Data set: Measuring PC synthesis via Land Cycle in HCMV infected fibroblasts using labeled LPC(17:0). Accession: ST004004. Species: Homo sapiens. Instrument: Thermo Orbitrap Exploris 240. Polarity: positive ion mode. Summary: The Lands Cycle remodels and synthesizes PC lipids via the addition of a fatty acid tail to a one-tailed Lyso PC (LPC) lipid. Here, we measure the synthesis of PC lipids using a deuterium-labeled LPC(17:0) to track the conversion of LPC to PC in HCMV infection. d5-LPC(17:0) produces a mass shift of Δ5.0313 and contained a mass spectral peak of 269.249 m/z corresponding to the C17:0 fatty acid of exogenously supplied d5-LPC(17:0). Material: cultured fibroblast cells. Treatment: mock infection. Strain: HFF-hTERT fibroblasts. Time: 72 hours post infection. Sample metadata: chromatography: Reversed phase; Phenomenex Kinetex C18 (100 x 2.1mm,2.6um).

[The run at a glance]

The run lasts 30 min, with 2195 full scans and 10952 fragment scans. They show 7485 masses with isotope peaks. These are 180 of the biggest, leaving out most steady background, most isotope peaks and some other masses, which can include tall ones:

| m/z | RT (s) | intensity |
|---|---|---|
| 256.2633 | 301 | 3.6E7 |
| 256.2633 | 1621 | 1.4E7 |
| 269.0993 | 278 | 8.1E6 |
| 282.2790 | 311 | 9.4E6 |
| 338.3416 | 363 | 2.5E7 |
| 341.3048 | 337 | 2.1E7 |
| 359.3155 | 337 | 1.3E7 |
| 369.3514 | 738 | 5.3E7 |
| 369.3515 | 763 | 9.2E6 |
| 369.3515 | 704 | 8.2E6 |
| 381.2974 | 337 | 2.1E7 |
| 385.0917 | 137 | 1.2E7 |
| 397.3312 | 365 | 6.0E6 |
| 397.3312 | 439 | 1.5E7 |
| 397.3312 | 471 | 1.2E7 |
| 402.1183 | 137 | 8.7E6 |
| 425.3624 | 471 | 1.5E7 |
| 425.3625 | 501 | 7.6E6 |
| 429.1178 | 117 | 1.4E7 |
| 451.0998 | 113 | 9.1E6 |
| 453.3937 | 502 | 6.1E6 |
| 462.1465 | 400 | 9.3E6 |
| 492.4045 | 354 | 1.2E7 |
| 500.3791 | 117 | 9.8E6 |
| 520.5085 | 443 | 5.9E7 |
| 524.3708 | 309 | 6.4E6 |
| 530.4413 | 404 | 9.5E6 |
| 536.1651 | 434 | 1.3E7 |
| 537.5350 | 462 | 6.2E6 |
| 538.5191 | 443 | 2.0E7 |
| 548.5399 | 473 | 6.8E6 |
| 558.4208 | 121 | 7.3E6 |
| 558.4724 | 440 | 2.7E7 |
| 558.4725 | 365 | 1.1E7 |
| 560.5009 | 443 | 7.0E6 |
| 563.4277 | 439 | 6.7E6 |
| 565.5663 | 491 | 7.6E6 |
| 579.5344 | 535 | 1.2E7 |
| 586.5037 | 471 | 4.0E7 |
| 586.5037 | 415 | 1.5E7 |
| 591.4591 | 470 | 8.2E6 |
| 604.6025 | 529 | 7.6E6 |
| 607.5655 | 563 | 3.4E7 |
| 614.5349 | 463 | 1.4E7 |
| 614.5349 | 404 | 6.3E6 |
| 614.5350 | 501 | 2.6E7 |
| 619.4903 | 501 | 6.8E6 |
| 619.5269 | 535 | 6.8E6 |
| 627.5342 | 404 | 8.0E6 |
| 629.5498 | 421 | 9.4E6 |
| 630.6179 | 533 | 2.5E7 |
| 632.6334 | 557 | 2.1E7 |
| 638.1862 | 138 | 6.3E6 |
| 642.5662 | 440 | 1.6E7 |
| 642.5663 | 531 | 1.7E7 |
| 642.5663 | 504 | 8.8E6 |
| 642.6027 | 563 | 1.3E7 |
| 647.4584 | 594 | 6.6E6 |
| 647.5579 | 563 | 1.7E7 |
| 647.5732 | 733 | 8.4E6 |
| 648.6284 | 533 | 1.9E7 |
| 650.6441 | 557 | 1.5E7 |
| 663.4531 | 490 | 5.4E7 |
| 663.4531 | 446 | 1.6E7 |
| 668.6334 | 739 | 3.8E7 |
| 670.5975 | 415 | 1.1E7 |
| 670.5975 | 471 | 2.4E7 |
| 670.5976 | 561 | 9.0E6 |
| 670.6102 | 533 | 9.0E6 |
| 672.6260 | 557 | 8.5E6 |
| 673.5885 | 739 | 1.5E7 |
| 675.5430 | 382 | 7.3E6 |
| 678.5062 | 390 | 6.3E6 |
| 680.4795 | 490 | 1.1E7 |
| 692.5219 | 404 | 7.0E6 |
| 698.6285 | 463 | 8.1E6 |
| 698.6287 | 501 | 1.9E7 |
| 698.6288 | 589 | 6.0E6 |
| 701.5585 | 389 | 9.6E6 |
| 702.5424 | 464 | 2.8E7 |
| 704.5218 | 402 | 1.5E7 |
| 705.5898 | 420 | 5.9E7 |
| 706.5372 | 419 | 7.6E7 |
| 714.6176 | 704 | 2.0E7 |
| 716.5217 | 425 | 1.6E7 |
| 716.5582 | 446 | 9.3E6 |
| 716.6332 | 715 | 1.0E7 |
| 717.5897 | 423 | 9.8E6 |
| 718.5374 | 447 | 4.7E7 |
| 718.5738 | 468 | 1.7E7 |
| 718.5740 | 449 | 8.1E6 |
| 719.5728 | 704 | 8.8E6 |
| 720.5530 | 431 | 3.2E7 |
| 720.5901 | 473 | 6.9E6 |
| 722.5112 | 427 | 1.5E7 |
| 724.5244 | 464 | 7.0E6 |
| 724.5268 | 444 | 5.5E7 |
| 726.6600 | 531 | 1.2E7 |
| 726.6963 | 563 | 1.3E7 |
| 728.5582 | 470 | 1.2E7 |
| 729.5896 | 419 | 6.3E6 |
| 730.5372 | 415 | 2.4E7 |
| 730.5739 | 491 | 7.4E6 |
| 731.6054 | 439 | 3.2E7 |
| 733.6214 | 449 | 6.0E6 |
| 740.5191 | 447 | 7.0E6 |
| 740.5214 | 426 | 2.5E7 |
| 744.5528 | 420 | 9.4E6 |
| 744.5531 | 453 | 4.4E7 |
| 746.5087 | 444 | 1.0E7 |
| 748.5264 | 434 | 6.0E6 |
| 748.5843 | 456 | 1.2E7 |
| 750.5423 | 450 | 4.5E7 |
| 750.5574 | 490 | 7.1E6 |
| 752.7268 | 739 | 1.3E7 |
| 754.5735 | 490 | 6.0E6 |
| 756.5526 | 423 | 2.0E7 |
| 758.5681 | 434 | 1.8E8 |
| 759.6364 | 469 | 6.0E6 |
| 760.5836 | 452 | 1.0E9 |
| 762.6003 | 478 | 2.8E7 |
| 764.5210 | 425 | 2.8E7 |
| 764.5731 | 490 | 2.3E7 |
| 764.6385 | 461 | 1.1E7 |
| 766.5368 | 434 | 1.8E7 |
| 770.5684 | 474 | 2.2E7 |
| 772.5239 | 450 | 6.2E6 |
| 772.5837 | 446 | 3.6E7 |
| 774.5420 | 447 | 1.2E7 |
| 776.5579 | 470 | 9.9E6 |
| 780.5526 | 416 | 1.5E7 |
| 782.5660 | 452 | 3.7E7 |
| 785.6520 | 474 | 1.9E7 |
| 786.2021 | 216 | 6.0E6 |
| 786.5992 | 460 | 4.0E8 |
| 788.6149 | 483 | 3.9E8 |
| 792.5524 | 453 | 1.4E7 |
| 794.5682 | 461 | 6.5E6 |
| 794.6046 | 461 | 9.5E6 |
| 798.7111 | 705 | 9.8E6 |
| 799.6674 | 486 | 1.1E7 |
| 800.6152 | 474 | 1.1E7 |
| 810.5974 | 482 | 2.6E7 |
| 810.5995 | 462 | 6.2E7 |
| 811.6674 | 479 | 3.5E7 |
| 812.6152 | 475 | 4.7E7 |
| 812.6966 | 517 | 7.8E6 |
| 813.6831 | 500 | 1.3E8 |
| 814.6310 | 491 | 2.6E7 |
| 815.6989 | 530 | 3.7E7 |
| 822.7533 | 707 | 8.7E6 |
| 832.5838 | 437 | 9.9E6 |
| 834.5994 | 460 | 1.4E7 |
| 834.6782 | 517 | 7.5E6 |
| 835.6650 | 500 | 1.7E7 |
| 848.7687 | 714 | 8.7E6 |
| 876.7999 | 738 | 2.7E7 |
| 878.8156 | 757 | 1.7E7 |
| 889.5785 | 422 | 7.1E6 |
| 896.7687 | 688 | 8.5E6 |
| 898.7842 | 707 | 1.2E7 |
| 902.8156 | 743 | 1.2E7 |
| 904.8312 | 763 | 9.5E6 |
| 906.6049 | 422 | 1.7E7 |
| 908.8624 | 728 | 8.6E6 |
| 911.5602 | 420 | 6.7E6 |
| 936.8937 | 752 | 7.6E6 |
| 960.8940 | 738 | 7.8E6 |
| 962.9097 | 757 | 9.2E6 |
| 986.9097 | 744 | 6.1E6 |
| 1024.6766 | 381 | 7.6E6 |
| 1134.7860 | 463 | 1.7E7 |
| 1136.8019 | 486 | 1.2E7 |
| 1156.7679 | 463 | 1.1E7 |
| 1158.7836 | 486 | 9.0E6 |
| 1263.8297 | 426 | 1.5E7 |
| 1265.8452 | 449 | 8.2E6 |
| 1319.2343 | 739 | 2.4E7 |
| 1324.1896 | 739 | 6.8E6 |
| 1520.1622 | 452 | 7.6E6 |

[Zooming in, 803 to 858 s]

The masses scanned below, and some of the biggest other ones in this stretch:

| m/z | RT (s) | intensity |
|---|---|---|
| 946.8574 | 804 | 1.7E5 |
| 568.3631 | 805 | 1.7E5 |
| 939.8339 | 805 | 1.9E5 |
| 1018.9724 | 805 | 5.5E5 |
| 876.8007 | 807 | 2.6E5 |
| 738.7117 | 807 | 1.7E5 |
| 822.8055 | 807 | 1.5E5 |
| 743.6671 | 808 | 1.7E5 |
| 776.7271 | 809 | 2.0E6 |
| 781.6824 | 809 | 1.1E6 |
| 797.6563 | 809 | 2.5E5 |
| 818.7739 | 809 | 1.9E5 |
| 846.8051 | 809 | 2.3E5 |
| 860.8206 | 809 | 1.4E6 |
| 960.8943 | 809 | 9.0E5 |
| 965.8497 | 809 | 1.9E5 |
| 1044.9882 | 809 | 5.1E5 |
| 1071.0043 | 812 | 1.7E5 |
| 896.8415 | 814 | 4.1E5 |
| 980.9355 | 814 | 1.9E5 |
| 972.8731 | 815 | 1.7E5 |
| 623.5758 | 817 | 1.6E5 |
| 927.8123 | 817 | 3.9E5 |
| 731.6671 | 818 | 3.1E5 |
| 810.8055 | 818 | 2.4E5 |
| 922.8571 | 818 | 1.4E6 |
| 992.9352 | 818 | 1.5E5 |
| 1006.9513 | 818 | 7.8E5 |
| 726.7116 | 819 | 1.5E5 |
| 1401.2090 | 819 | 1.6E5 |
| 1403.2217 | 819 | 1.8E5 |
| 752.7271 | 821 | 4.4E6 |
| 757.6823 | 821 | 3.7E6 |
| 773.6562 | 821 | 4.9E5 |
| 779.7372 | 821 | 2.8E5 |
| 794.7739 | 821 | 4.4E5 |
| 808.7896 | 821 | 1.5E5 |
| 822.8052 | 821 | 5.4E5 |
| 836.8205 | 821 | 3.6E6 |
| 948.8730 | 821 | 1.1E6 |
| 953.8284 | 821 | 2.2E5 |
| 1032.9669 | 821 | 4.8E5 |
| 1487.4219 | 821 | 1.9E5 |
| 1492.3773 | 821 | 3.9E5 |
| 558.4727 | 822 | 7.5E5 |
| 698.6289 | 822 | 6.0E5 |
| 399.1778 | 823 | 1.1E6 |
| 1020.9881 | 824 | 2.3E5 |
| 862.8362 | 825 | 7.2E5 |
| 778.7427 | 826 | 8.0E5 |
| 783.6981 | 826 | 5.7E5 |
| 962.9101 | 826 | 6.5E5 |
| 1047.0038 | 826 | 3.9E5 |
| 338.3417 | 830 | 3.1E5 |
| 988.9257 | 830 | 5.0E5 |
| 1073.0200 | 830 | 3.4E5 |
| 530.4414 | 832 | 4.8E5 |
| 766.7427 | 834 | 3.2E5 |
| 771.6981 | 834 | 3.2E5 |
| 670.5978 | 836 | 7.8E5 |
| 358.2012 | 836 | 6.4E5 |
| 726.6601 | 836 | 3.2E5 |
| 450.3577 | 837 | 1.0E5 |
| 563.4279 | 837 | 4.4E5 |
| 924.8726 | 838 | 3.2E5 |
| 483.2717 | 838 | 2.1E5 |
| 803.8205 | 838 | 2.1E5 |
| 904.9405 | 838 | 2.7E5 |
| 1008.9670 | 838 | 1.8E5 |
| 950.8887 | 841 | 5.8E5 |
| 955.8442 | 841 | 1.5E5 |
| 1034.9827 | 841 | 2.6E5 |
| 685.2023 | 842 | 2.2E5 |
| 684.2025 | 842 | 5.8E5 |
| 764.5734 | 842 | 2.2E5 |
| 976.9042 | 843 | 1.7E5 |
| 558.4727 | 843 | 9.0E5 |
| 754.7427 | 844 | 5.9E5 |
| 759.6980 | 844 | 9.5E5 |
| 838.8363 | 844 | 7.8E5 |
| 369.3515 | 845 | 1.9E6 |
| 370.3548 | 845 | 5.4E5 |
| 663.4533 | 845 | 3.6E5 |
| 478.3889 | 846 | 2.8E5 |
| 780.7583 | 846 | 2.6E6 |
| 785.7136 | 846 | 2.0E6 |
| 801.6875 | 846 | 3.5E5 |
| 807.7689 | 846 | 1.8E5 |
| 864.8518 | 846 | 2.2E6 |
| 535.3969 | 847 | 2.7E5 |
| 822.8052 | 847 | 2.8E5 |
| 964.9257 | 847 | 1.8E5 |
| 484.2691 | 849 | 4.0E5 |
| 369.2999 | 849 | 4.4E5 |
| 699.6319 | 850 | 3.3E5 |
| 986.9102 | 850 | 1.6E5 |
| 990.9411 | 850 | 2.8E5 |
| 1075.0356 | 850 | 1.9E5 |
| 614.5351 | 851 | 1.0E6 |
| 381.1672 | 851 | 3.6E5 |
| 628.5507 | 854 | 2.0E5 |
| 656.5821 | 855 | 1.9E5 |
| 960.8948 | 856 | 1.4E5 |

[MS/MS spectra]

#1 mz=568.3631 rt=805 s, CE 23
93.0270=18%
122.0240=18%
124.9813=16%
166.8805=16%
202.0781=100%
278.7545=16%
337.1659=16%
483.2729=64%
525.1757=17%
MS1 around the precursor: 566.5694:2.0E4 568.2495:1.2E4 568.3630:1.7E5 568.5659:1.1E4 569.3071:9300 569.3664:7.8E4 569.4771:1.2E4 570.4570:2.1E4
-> Formula candidates: C34H50NO6+, score 0.42. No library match.

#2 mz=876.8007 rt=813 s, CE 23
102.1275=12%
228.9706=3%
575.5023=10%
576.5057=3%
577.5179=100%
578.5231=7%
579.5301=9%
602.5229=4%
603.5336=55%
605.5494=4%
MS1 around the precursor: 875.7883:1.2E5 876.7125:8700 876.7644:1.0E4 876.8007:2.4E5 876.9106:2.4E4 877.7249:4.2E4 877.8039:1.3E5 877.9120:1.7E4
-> The ion is C55H106NO6+. Confidence 1.00. Class: Glycerolipids.
Peaks: 603.5336 = C39H71O4+; 577.5179 = C37H69O4+; 575.5023 = C37H67O4+

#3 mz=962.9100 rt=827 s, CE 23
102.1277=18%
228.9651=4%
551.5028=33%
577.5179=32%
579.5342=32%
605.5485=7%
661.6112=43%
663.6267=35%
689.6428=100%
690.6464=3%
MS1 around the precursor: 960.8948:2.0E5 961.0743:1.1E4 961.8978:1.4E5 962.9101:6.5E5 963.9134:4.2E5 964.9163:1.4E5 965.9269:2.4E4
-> The ion is C61H120NO6+. Confidence 1.00.
Peaks: 689.6428 = C45H85O4+; 663.6267 = C43H83O4+; 661.6112 = C43H81O4+; 605.5485 = C39H73O4+; 579.5342 = C37H71O4+; 577.5179 = C37H69O4+; 551.5028 = C35H67O4+

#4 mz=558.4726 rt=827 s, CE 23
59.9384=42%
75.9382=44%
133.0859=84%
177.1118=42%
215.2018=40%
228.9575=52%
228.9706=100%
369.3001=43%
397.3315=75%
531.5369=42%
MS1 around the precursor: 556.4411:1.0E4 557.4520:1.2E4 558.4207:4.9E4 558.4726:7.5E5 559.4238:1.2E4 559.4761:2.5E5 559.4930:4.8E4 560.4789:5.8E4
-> Ion formula probably C32H64NO6+.

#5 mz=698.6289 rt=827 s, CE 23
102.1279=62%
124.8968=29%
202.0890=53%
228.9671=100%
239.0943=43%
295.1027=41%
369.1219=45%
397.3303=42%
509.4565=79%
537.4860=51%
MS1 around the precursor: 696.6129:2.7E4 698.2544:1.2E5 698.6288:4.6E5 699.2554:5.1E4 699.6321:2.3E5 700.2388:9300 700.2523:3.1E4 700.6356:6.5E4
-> The ion is C42H84NO6+.

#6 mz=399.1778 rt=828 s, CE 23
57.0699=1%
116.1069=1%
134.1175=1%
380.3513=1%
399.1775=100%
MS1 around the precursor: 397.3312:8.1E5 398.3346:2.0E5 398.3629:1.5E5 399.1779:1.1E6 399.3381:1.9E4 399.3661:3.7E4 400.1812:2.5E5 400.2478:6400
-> Ion formula probably C21H28NaO6+. This ion alone may not settle the call.

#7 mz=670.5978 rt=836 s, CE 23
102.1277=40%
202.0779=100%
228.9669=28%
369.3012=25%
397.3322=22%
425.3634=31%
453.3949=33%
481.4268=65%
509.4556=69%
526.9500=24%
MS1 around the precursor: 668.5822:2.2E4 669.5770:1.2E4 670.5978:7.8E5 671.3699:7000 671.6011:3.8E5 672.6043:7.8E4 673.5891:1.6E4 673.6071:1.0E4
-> The ion is C40H80NO6+.

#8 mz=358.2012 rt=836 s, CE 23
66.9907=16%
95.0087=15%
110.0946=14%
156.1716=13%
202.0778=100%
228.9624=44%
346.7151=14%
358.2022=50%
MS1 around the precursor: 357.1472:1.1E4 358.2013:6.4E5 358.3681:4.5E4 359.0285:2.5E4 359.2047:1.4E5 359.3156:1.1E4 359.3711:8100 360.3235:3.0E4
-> Ion formula probably C21H28NO4+. This scan alone may not settle the call.

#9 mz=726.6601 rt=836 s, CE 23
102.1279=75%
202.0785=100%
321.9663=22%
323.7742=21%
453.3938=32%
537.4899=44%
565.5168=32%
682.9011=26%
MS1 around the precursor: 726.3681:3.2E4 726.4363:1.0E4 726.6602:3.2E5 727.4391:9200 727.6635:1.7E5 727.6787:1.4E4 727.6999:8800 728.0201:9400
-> The ion is C44H88NO6+.

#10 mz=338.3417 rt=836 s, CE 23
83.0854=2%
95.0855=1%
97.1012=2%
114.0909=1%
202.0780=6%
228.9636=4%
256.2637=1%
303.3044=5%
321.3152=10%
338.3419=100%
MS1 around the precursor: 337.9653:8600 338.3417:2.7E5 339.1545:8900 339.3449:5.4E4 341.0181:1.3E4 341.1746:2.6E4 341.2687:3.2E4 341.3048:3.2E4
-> Tentatively the lipid FA 22:1 amide (C22H43NO, [M+H]+). Confidence 0.53.
Peaks: 338.3419 = C22H44NO+ (precursor); 321.3152 = C22H41O+ loss of NH3; 303.3044 = C22H39+ loss of H2O + NH3; 256.2637 = C16H34NO+ loss of C6H10; 114.0909 = C6H12NO+; 97.1012 = C7H13+; 95.0855 = C7H11+; 83.0854 = C6H11+

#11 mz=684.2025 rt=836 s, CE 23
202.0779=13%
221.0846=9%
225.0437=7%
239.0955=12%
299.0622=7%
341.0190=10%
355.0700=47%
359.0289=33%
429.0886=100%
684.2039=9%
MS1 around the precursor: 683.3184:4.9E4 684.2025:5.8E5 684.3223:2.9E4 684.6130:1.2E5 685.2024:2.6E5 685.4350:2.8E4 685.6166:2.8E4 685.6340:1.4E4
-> Reads as siloxane background ion. Confidence 0.95.

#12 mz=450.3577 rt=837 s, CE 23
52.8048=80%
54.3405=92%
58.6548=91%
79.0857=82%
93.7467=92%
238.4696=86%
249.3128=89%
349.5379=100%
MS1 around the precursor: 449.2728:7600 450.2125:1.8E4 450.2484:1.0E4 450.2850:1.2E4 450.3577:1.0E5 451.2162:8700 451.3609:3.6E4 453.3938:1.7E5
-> Ion formula probably C27H48NO4+. This scan alone may not settle the call. Some main peaks are unassigned, so the spectrum may be mixed.

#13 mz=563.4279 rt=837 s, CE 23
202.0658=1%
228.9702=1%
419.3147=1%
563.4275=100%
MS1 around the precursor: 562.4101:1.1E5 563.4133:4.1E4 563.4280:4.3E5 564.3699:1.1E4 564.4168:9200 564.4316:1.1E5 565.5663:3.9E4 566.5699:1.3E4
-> Ion formula probably C32H60NaO6+. This ion alone may not settle the call.

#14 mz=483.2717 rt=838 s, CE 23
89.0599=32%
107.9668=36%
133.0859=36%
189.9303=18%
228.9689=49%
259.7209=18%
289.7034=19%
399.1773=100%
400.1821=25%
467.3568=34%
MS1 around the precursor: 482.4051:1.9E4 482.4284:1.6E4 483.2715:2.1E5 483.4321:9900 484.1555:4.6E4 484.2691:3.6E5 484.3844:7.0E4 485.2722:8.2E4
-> Formula candidates: C22H44O9P+, score 0.38. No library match.

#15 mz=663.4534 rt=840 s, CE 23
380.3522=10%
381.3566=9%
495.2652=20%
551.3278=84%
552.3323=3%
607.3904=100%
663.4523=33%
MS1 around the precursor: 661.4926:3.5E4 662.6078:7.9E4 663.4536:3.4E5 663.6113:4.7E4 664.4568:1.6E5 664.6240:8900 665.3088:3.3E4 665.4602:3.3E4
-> Likely Tris(2,4-di-tert-butylphenyl)phosphate, CC(C)(C)c1ccc(OP(=O)(Oc2ccc(C(C)(C)C)cc2C(C)(C)C)Oc2ccc(C(C)(C)C)cc2C(C)(C)C)c(C(C)(C)C)c1 (C42H63O4P, [M+H]+). Confidence 0.78.
Peaks: 663.4523 = C42H64O4P+ (precursor); 607.3904 = C38H56O4P+ loss of C4H8; 551.3278 = C34H48O4P+ loss of C8H16; 495.2652 = C30H40O4P+ loss of C12H24
Ranked candidates for C42H63O4P [M+H]+: Tris(2,4-di-tert-butylphenyl)phosphate, CC(C)(C)c1ccc(OP(=O)(Oc2ccc(C(C)(C)C)cc2C(C)(C)C)Oc2ccc(C(C)(C)C)cc2C(C)(C)C)c(C(C)(C)C)c1 78%; not listed 22%

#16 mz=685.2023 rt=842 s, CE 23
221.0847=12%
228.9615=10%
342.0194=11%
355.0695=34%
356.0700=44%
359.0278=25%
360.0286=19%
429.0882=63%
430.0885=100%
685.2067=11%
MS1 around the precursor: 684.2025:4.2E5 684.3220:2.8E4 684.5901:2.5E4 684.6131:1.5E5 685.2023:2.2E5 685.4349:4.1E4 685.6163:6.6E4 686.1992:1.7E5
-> Reads as siloxane background ion. Confidence 0.95. The spectrum may be mixed.

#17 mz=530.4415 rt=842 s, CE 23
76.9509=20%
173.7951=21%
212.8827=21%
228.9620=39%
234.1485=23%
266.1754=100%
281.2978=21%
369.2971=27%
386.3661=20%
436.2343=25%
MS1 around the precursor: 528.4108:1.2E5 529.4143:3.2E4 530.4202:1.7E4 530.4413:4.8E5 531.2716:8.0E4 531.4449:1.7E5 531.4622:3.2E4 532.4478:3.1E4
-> Ion formula probably C30H60NO6+. This scan alone may not settle the call.

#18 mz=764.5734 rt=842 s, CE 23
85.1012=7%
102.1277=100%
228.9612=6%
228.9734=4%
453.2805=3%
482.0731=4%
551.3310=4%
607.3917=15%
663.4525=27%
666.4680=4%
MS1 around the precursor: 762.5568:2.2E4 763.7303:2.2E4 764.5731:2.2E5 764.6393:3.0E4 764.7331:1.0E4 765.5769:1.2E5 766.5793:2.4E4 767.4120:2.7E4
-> No formula scored well. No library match.

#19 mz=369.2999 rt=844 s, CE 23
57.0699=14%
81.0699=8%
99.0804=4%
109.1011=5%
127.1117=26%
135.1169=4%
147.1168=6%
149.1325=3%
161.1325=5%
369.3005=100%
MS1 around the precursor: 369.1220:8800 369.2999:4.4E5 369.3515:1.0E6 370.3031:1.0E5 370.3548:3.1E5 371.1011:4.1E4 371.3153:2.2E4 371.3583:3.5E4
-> Ion formula probably C22H41O4+. Confidence 0.83. The spectrum may be mixed.
Peaks: 369.3005 = C22H41O4+ (precursor); 161.1325 = C12H17+; 149.1325 = C11H17+; 147.1168 = C11H15+; 135.1169 = C10H15+; 127.1117 = C8H15O+; 109.1011 = C8H13+; 99.0804 = C6H11O+; 81.0699 = C6H9+; 57.0699 = C4H9+
Ranked candidates for C22H40O4 [M+H]+: [4-(6-methylheptanoyloxy)cyclohexyl] 6-methylheptanoate, CC(C)CCCCC(=O)OC1CCC(OC(=O)CCCCC(C)C)CC1 10%; [(1R,2R)-2-octanoyloxycyclohexyl] octanoate, CCCCCCCC(=O)OC1CCCCC1OC(=O)CCCCCCC 7%; [3-(6-methylheptanoyloxy)cyclohexyl] 6-methylheptanoate, CC(C)CCCCC(=O)OC1CCCC(OC(=O)CCCCC(C)C)C1 5%; not listed 78%

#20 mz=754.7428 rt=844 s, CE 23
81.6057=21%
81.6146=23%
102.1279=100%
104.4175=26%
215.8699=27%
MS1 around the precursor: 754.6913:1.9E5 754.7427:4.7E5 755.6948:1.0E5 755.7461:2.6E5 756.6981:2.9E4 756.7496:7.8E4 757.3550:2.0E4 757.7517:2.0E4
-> Ion formula probably C51H96NO2+. This scan alone may not settle the call. Confidence 0.75.

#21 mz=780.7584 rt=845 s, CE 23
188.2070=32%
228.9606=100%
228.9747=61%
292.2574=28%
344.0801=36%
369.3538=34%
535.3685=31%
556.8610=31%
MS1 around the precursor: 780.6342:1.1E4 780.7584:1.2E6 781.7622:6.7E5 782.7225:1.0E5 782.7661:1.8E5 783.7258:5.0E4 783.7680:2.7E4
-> Ion formula probably C53H98NO2+. Some main peaks are unassigned, so the spectrum may be mixed.

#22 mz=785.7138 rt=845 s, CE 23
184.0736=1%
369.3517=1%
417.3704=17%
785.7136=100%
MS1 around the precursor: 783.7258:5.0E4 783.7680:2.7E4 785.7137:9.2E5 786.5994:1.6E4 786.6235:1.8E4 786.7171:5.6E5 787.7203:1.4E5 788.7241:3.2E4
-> Appears at about the same time as scan 21, and together they fit one molecule, C53H94O2, as [M+NH4]+ there and [M+Na]+ here. Likely the lipid CE 26:1 (C53H94O2, [M+Na]+). Confidence 0.74.
Peaks: 785.7136 = C53H94NaO2+ (precursor); 417.3704 = C26H50NaO2+; 369.3517 = C27H45+

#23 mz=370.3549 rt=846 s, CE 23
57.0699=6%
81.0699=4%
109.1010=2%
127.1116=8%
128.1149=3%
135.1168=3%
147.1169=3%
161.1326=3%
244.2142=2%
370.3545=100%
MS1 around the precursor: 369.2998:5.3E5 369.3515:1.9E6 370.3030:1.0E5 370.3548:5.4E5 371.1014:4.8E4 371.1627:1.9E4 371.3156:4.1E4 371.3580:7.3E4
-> The ion is C27H45+. The selected precursor is its M+1 isotope peak.

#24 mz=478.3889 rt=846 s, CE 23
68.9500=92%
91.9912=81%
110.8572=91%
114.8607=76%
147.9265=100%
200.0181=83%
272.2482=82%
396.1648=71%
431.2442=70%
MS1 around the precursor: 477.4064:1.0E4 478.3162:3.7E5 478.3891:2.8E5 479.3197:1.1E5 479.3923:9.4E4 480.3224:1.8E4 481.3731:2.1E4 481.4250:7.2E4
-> Ion formula probably C29H52NO4+. This scan alone may not settle the call. Some main peaks are unassigned, so the spectrum may be mixed. The spectrum may be mixed.

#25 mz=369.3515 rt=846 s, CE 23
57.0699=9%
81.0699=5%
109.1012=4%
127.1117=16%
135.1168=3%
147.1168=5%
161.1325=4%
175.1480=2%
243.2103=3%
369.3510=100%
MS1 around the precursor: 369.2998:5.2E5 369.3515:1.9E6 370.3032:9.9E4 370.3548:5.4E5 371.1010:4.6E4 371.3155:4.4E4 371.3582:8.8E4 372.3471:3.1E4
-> The ion is C27H45+. Confidence 1.00.
Peaks: 369.3510 = C27H45+ (precursor); 243.2103 = C18H27+ loss of C9H18; 175.1480 = C13H19+ loss of C14H26; 161.1325 = C12H17+; 147.1168 = C11H15+; 135.1168 = C10H15+; 109.1012 = C8H13+; 81.0699 = C6H9+; 57.0699 = C4H9+

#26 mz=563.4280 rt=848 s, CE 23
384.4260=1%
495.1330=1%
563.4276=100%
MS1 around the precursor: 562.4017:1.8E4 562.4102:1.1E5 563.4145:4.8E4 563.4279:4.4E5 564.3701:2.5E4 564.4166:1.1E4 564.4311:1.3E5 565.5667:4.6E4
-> Ion formula probably C32H60NaO6+. This scan alone may not settle the call.

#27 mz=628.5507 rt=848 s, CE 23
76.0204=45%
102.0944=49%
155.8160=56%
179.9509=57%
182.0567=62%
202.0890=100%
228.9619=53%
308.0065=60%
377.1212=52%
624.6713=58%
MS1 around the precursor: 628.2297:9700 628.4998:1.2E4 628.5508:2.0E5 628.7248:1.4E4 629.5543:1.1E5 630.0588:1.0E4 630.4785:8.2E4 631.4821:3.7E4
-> Ion formula probably C37H74NO6+. This scan alone may not settle the call. Some main peaks are unassigned, so the spectrum may be mixed.

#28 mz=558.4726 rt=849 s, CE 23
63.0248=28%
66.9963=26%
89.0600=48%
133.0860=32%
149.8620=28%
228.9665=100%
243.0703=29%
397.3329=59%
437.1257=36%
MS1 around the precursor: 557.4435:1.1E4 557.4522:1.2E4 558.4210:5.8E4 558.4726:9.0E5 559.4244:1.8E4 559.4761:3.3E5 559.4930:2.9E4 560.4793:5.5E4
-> Ion formula probably C32H64NO6+. Some main peaks are unassigned, so the spectrum may be mixed.

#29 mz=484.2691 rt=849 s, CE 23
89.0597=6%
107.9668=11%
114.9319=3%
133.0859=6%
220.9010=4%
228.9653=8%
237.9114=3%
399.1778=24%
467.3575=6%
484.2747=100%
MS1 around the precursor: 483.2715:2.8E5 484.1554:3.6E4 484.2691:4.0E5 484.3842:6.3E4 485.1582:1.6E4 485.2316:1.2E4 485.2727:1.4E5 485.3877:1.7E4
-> No formula scored well. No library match.

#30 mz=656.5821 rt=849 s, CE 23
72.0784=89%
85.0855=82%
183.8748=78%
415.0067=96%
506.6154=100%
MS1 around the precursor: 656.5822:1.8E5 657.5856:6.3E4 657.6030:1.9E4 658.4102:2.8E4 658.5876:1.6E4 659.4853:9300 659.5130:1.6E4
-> Ion formula probably C39H78NO6+. Some main peaks are unassigned, so the spectrum may be mixed.

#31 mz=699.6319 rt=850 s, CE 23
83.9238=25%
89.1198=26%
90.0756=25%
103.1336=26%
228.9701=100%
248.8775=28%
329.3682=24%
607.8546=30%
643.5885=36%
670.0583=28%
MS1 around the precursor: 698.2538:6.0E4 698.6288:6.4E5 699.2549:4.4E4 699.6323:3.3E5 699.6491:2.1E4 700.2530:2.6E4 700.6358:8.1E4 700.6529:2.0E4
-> The ion is C42H84NO6+. The selected precursor is its M+1 isotope peak.

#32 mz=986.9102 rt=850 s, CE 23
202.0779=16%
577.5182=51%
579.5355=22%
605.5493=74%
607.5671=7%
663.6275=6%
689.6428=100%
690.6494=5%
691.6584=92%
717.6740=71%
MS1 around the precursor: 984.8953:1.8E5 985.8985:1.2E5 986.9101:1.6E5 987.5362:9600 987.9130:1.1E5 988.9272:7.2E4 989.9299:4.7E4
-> Ion formula probably C63H120NO6+.
Peaks: 717.6740 = C47H89O4+; 691.6584 = C45H87O4+; 689.6428 = C45H85O4+; 663.6275 = C43H83O4+; 607.5671 = C39H75O4+; 605.5493 = C39H73O4+; 579.5355 = C37H71O4+; 577.5182 = C37H69O4+; 202.0779 = C16H10+•

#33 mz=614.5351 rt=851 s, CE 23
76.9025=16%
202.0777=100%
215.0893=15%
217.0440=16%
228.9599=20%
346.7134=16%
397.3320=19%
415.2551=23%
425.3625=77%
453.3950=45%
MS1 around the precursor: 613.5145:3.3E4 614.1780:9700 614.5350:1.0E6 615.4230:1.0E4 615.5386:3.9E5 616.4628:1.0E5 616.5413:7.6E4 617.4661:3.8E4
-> The ion is C36H72NO6+.

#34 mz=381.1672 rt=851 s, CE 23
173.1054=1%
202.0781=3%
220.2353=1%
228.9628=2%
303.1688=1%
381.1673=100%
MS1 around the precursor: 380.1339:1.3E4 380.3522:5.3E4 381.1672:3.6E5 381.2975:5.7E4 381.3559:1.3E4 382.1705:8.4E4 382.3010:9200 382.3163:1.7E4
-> Ion formula probably C21H26NaO5+. This ion alone may not settle the call.

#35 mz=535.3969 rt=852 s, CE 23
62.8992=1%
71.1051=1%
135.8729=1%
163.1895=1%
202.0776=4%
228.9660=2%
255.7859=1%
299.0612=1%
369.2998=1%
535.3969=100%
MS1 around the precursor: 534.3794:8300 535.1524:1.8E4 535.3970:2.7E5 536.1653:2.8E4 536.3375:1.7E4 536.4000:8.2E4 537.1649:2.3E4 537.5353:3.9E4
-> The ion is C30H56NaO6+. This ion alone may not settle the call.

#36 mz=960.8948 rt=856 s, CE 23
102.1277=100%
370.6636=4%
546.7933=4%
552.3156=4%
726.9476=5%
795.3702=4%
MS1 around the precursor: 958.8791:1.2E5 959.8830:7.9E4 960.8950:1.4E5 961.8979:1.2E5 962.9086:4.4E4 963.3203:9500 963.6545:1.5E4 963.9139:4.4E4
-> Ion formula probably C61H118NO6+. Confidence 0.80. Class: Glycerolipids.

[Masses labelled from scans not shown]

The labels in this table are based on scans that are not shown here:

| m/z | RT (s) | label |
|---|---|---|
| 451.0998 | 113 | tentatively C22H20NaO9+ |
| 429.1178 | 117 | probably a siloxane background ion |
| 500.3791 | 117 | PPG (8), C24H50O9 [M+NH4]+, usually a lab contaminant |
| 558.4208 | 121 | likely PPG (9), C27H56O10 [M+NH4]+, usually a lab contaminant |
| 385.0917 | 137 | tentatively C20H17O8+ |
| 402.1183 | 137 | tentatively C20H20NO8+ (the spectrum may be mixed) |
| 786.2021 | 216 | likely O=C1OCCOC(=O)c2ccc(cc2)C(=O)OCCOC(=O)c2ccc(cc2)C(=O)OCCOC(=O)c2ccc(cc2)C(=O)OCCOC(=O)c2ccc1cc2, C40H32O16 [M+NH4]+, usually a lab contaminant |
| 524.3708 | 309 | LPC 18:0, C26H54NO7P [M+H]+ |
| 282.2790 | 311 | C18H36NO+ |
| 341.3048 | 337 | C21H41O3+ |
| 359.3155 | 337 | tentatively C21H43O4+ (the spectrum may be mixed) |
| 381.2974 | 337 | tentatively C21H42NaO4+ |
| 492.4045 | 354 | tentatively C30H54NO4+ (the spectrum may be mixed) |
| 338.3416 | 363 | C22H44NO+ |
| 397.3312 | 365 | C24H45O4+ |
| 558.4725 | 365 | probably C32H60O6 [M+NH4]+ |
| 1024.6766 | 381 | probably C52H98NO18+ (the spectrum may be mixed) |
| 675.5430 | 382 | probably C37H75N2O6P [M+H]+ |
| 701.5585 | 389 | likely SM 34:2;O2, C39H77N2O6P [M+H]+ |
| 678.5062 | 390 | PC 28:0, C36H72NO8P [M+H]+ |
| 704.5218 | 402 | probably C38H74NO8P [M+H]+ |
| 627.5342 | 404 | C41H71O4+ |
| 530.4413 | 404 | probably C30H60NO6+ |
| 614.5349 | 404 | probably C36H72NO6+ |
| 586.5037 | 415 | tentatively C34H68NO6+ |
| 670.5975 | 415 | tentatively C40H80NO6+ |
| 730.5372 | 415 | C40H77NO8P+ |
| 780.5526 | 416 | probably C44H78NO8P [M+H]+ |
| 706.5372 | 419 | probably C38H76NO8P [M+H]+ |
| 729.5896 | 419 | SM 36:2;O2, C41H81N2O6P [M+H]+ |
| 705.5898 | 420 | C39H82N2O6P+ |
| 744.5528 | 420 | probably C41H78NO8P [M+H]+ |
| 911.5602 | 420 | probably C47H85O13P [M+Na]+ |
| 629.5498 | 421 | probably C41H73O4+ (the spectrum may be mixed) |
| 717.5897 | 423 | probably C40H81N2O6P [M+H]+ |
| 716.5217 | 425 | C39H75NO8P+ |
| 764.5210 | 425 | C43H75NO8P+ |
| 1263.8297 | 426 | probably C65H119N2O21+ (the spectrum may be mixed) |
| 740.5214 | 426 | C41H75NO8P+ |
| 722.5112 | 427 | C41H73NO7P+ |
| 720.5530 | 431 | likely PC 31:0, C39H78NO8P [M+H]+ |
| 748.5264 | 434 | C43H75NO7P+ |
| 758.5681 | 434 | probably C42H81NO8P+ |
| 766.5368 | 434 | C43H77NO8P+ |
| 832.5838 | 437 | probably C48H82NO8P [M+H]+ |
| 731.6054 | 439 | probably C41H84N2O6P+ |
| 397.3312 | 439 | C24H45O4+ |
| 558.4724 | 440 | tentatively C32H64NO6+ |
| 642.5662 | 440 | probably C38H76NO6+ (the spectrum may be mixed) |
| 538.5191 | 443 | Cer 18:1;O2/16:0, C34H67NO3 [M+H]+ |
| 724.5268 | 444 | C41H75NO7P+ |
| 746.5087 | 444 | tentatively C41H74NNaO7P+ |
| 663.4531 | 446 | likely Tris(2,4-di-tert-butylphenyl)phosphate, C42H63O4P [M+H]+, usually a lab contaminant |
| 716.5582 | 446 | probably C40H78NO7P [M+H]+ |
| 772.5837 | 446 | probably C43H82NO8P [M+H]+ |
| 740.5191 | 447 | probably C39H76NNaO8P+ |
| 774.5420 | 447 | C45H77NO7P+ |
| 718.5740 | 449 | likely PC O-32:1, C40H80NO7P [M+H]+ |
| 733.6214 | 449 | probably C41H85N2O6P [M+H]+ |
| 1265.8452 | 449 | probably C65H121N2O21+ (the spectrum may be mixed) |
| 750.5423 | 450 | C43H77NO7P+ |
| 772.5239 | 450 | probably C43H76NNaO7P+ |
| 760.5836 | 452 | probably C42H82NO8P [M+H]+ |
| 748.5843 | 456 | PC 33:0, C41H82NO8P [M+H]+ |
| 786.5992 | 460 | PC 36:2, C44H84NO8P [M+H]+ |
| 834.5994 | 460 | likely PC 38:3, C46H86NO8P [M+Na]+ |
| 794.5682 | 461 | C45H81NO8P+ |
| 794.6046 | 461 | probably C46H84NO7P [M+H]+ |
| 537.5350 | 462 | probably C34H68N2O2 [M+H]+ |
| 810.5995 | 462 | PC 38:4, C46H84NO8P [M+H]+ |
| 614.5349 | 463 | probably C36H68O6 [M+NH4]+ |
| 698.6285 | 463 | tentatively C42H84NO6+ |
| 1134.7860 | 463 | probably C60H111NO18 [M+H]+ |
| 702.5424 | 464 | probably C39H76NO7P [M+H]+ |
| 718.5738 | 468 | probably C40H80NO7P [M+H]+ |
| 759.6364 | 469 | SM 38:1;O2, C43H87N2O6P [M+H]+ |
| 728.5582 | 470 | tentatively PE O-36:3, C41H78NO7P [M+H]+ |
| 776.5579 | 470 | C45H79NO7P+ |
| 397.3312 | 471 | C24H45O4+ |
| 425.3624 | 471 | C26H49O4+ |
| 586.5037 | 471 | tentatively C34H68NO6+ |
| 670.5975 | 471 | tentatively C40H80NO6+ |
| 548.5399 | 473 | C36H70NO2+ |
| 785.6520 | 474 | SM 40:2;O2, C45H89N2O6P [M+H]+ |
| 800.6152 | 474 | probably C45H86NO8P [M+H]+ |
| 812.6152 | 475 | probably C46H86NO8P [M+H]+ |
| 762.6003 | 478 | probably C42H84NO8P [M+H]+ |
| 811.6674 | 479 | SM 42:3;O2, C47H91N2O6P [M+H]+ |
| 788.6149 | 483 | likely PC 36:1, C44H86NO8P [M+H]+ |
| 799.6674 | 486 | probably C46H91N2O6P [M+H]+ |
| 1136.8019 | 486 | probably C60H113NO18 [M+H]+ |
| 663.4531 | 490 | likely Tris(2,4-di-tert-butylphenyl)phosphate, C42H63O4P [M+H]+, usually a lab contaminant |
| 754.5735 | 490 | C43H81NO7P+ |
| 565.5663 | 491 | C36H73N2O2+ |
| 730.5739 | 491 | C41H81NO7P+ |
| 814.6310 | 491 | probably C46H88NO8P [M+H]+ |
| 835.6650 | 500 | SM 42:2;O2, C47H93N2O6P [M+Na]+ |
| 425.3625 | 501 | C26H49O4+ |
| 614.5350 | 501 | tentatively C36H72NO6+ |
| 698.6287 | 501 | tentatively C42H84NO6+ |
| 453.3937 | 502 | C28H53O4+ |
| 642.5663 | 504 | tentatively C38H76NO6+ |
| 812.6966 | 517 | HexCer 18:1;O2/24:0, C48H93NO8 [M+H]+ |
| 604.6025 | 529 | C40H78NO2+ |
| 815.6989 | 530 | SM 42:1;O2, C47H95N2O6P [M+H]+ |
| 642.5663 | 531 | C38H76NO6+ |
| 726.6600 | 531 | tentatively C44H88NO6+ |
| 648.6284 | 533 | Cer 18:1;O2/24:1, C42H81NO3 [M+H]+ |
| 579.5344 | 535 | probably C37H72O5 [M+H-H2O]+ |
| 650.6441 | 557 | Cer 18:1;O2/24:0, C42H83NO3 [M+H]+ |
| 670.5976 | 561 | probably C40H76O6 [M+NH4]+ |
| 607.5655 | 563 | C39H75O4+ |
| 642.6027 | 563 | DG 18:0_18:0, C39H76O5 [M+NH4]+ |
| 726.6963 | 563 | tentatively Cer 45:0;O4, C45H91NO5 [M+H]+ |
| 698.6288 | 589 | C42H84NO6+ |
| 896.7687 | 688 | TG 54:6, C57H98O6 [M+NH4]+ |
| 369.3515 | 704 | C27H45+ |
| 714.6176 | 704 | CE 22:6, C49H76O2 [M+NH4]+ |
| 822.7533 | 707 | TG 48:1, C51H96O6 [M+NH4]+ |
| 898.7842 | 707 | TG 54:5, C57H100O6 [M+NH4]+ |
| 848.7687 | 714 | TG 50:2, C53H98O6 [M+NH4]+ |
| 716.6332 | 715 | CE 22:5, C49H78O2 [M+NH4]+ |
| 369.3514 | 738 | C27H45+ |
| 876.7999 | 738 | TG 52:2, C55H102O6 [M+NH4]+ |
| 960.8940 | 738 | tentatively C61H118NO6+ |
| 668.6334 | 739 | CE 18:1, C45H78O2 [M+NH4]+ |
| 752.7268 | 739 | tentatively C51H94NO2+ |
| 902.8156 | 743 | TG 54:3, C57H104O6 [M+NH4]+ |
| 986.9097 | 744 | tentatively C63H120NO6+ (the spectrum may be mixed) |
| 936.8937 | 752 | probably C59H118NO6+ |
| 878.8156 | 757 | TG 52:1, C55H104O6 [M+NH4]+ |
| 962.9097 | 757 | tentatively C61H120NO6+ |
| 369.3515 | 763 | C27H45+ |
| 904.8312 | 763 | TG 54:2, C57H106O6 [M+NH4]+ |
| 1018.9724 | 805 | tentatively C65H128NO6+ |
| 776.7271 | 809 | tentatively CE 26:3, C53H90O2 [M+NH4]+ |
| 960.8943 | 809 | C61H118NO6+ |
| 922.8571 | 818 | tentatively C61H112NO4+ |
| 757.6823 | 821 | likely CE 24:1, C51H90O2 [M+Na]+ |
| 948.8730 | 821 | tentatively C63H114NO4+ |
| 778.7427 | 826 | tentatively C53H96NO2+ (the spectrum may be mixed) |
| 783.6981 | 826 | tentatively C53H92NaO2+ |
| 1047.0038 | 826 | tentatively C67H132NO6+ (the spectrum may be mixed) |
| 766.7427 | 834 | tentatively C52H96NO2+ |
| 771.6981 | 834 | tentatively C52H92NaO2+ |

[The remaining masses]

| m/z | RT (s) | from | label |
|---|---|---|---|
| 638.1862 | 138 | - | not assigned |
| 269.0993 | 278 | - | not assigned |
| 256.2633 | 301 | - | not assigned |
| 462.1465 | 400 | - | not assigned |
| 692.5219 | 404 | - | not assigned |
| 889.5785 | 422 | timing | probably [M+H]+ of the molecule that gives 911.5602 (C47H85O13P) |
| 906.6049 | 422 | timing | probably [M+NH4]+ of the molecule that gives 911.5602 (C47H85O13P) |
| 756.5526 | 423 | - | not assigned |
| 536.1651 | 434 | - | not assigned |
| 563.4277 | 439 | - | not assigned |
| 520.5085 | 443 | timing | probably [M+H-H2O]+ of the molecule that gives 538.5191 (Cer 18:1;O2/16:0) |
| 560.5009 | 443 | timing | probably [M+Na]+ of the molecule that gives 538.5191 (Cer 18:1;O2/16:0) |
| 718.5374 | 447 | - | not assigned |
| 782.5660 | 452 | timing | probably [M+Na]+ of the molecule that gives 760.5836 (C42H82NO8P) |
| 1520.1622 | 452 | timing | probably [2M+H]+ of the molecule that gives 760.5836 (C42H82NO8P) |
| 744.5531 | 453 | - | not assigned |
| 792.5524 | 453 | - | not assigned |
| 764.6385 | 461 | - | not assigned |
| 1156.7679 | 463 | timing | probably [M+Na]+ of the molecule that gives 1134.7860 (C60H111NO18) |
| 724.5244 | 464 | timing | probably [M+Na]+ of the molecule that gives 702.5424 (C39H76NO7P) |
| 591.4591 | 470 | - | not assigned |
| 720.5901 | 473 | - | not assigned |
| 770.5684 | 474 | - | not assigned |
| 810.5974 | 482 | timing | probably [M+Na]+ of the molecule that gives 788.6149 (likely PC 36:1) |
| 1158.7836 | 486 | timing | probably [M+Na]+ of the molecule that gives 1136.8019 (C60H113NO18) |
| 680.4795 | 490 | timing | probably [M+NH4]+ of the molecule that gives 663.4531 (likely Tris(2,4-di-tert-butylphenyl)phosphate), usually a lab contaminant |
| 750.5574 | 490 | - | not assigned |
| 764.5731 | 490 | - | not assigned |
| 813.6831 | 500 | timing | probably [M+H]+ of the molecule that gives 835.6650 (SM 42:2;O2) |
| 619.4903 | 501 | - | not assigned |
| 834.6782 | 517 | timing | probably [M+Na]+ of the molecule that gives 812.6966 (HexCer 18:1;O2/24:0) |
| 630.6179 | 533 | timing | probably [M+H-H2O]+ of the molecule that gives 648.6284 (Cer 18:1;O2/24:1) |
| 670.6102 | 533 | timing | probably [M+Na]+ of the molecule that gives 648.6284 (Cer 18:1;O2/24:1) |
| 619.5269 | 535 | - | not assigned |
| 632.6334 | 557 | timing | probably [M+H-H2O]+ of the molecule that gives 650.6441 (Cer 18:1;O2/24:0) |
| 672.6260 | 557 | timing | probably [M+Na]+ of the molecule that gives 650.6441 (Cer 18:1;O2/24:0) |
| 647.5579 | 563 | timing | probably [M+Na]+ of the molecule that gives 642.6027 (DG 18:0_18:0) |
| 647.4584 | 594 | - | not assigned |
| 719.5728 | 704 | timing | probably [M+Na]+ of the molecule that gives 714.6176 (CE 22:6) |
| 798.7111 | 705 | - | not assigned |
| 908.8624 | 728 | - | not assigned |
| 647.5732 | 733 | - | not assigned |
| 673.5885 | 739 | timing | probably [M+Na]+ of the molecule that gives 668.6334 (CE 18:1) |
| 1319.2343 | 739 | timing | probably [2M+NH4]+ of the molecule that gives 668.6334 (CE 18:1) |
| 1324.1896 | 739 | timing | probably [2M+Na]+ of the molecule that gives 668.6334 (CE 18:1) |
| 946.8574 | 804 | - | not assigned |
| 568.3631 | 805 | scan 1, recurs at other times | not assigned (perhaps background, or a peak's tail) |
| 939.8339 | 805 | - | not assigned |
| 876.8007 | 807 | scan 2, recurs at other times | C55H106NO6+ (perhaps background, or a peak's tail) |
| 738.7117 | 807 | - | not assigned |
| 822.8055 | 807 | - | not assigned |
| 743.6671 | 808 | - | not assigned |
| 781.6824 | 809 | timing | probably [M+Na]+ of the molecule that gives 776.7271 (tentatively CE 26:3) |
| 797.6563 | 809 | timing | probably [M+K]+ of the molecule that gives 776.7271 (tentatively CE 26:3) |
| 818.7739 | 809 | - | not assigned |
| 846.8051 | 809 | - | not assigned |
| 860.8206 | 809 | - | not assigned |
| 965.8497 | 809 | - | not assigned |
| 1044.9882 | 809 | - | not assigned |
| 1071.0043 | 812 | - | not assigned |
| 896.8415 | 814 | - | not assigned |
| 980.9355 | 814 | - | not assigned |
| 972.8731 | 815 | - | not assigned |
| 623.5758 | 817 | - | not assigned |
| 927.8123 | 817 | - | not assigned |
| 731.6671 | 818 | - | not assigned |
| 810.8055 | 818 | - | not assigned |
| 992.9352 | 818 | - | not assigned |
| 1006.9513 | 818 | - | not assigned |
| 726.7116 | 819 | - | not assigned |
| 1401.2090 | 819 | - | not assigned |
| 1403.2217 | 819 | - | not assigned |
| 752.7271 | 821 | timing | probably [M+NH4]+ of the molecule that gives 757.6823 (likely CE 24:1) |
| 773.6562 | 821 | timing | probably [M+K]+ of the molecule that gives 757.6823 (likely CE 24:1) |
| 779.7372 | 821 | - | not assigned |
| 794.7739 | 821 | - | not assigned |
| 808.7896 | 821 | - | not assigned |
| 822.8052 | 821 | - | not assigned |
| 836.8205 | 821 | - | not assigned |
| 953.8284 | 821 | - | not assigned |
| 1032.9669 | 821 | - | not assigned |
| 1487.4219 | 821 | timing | probably [2M+NH4]+ of the molecule that gives 757.6823 (likely CE 24:1) |
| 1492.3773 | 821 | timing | probably [2M+Na]+ of the molecule that gives 757.6823 (likely CE 24:1) |
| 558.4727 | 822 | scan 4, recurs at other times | tentatively C32H64NO6+ (perhaps background, or a peak's tail) |
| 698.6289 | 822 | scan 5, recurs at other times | probably C42H84NO6+ (perhaps background, or a peak's tail) |
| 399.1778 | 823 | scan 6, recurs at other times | tentatively C21H28NaO6+ (perhaps background, or a peak's tail) |
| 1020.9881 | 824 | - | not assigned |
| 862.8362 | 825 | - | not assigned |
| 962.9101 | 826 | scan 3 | C61H120NO6+ |
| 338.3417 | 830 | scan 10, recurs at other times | tentatively FA 22:1 amide, C22H43NO [M+H]+, usually a lab contaminant (perhaps background, or a peak's tail) |
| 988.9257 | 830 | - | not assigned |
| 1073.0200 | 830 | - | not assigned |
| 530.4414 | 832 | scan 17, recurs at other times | tentatively C30H60NO6+ (perhaps background, or a peak's tail) |
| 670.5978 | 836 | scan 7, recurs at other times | probably C40H80NO6+ (perhaps background, or a peak's tail) |
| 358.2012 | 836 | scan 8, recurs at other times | tentatively C21H28NO4+ (perhaps background, or a peak's tail) |
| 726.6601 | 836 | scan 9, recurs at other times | probably C44H88NO6+ (perhaps background, or a peak's tail) |
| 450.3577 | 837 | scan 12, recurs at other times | tentatively C27H48NO4+ (the spectrum may be mixed) (perhaps background, or a peak's tail) |
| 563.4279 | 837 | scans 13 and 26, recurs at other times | tentatively C32H60NaO6+ (perhaps background, or a peak's tail) |
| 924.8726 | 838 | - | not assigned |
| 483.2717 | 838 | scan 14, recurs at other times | not assigned (perhaps background, or a peak's tail) |
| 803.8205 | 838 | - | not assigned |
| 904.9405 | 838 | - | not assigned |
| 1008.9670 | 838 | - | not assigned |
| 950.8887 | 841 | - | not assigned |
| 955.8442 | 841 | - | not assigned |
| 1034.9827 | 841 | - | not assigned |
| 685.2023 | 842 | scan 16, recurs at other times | probably a siloxane background ion (perhaps background, or a peak's tail) |
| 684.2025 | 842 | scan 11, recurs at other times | probably a siloxane background ion (perhaps background, or a peak's tail) |
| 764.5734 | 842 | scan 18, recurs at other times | not assigned (perhaps background, or a peak's tail) |
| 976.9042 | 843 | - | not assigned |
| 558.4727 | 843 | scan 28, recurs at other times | tentatively C32H64NO6+ (the spectrum may be mixed) (perhaps background, or a peak's tail) |
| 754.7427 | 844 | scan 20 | tentatively C51H96NO2+ |
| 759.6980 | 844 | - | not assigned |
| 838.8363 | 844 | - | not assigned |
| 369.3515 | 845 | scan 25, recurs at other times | C27H45+ (perhaps background, or a peak's tail) |
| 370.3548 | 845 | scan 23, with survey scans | probably an isotope peak of 369.3515 |
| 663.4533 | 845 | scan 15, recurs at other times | likely Tris(2,4-di-tert-butylphenyl)phosphate, C42H63O4P [M+H]+, usually a lab contaminant (perhaps background, or a peak's tail) |
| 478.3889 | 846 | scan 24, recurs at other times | tentatively C29H52NO4+ (the spectrum may be mixed) (perhaps background, or a peak's tail) |
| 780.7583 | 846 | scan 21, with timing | probably [M+NH4]+ of the molecule that gives 785.7136 (likely CE 26:1) |
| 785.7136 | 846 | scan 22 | likely CE 26:1, C53H94O2 [M+Na]+ |
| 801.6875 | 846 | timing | probably [M+K]+ of the molecule that gives 785.7136 (likely CE 26:1) |
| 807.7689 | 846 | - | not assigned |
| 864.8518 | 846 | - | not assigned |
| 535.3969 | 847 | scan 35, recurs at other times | probably C30H56NaO6+ (perhaps background, or a peak's tail) |
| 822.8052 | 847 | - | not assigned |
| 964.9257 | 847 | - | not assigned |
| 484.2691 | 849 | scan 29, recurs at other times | not assigned (perhaps background, or a peak's tail) |
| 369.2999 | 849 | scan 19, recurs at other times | tentatively C22H41O4+ (the spectrum may be mixed) (perhaps background, or a peak's tail) |
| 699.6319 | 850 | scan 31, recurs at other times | perhaps an isotope peak of C42H84NO6+ (perhaps background, or a peak's tail) |
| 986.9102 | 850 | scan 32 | tentatively C63H120NO6+ |
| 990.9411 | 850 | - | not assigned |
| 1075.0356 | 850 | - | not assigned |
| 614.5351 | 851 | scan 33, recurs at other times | probably C36H72NO6+ (perhaps background, or a peak's tail) |
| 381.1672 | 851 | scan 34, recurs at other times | tentatively C21H26NaO5+ (perhaps background, or a peak's tail) |
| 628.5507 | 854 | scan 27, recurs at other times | tentatively C37H74NO6+ (the spectrum may be mixed) (perhaps background, or a peak's tail) |
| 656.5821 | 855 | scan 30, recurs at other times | tentatively C39H78NO6+ (the spectrum may be mixed) (perhaps background, or a peak's tail) |
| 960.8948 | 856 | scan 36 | tentatively C61H118NO6+ |
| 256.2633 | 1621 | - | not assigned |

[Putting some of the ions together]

- At 420 s, 3 masses probably come from one molecule, C47H85O13P: 911.5602 [M+Na]+, 889.5785 [M+H]+ and 906.6049 [M+NH4]+.
- At 443 s, 3 masses probably come from one molecule, Cer 18:1;O2/16:0 (C34H67NO3): 538.5191 [M+H]+, 560.5009 [M+Na]+ and 520.5085 [M+H-H2O]+.
- At 452 s, 3 masses probably come from one molecule, C42H82NO8P: 760.5836 [M+H]+, 782.5660 [M+Na]+ and 1520.1622 [2M+H]+.
- At 463 s, 2 masses probably come from one molecule, C60H111NO18: 1134.7860 [M+H]+ and 1156.7679 [M+Na]+.
- At 464 s, 2 masses probably come from one molecule, C39H76NO7P: 702.5424 [M+H]+ and 724.5244 [M+Na]+.
- At 483 s, 2 masses probably come from one molecule, likely PC 36:1 (C44H86NO8P): 788.6149 [M+H]+ and 810.5974 [M+Na]+.
- At 486 s, 2 masses probably come from one molecule, C60H113NO18: 1136.8019 [M+H]+ and 1158.7836 [M+Na]+.
- At 490 s, 2 masses probably come from one molecule, likely Tris(2,4-di-tert-butylphenyl)phosphate (C42H63O4P), usually a lab contaminant: 663.4531 [M+H]+ and 680.4795 [M+NH4]+.
- At 500 s, 2 masses probably come from one molecule, SM 42:2;O2 (C47H93N2O6P): 835.6650 [M+Na]+ and 813.6831 [M+H]+.
- At 517 s, 2 masses probably come from one molecule, HexCer 18:1;O2/24:0 (C48H93NO8): 812.6966 [M+H]+ and 834.6782 [M+Na]+.
- At 533 s, 3 masses probably come from one molecule, Cer 18:1;O2/24:1 (C42H81NO3): 648.6284 [M+H]+, 670.6102 [M+Na]+ and 630.6179 [M+H-H2O]+.
- At 557 s, 3 masses probably come from one molecule, Cer 18:1;O2/24:0 (C42H83NO3): 650.6441 [M+H]+, 672.6260 [M+Na]+ and 632.6334 [M+H-H2O]+.
- At 563 s, 2 masses probably come from one molecule, DG 18:0_18:0 (C39H76O5): 642.6027 [M+NH4]+ and 647.5579 [M+Na]+.
- At 704 s, 2 masses probably come from one molecule, CE 22:6 (C49H76O2): 714.6176 [M+NH4]+ and 719.5728 [M+Na]+.
- At 739 s, 4 masses probably come from one molecule, CE 18:1 (C45H78O2): 668.6334 [M+NH4]+, 673.5885 [M+Na]+, 1324.1896 [2M+Na]+ and 1319.2343 [2M+NH4]+.
- At 809 s, 3 masses probably come from one molecule, tentatively CE 26:3 (C53H90O2): 776.7271 [M+NH4]+, 781.6824 [M+Na]+ and 797.6563 [M+K]+.
- At 821 s, 5 masses probably come from one molecule, likely CE 24:1 (C51H90O2): 757.6823 [M+Na]+, 752.7271 [M+NH4]+, 773.6562 [M+K]+, 1492.3773 [2M+Na]+ and 1487.4219 [2M+NH4]+.
- At 846 s, 3 masses probably come from one molecule, likely CE 26:1 (C53H94O2): 785.7136 [M+Na]+, 780.7583 [M+NH4]+ and 801.6875 [M+K]+.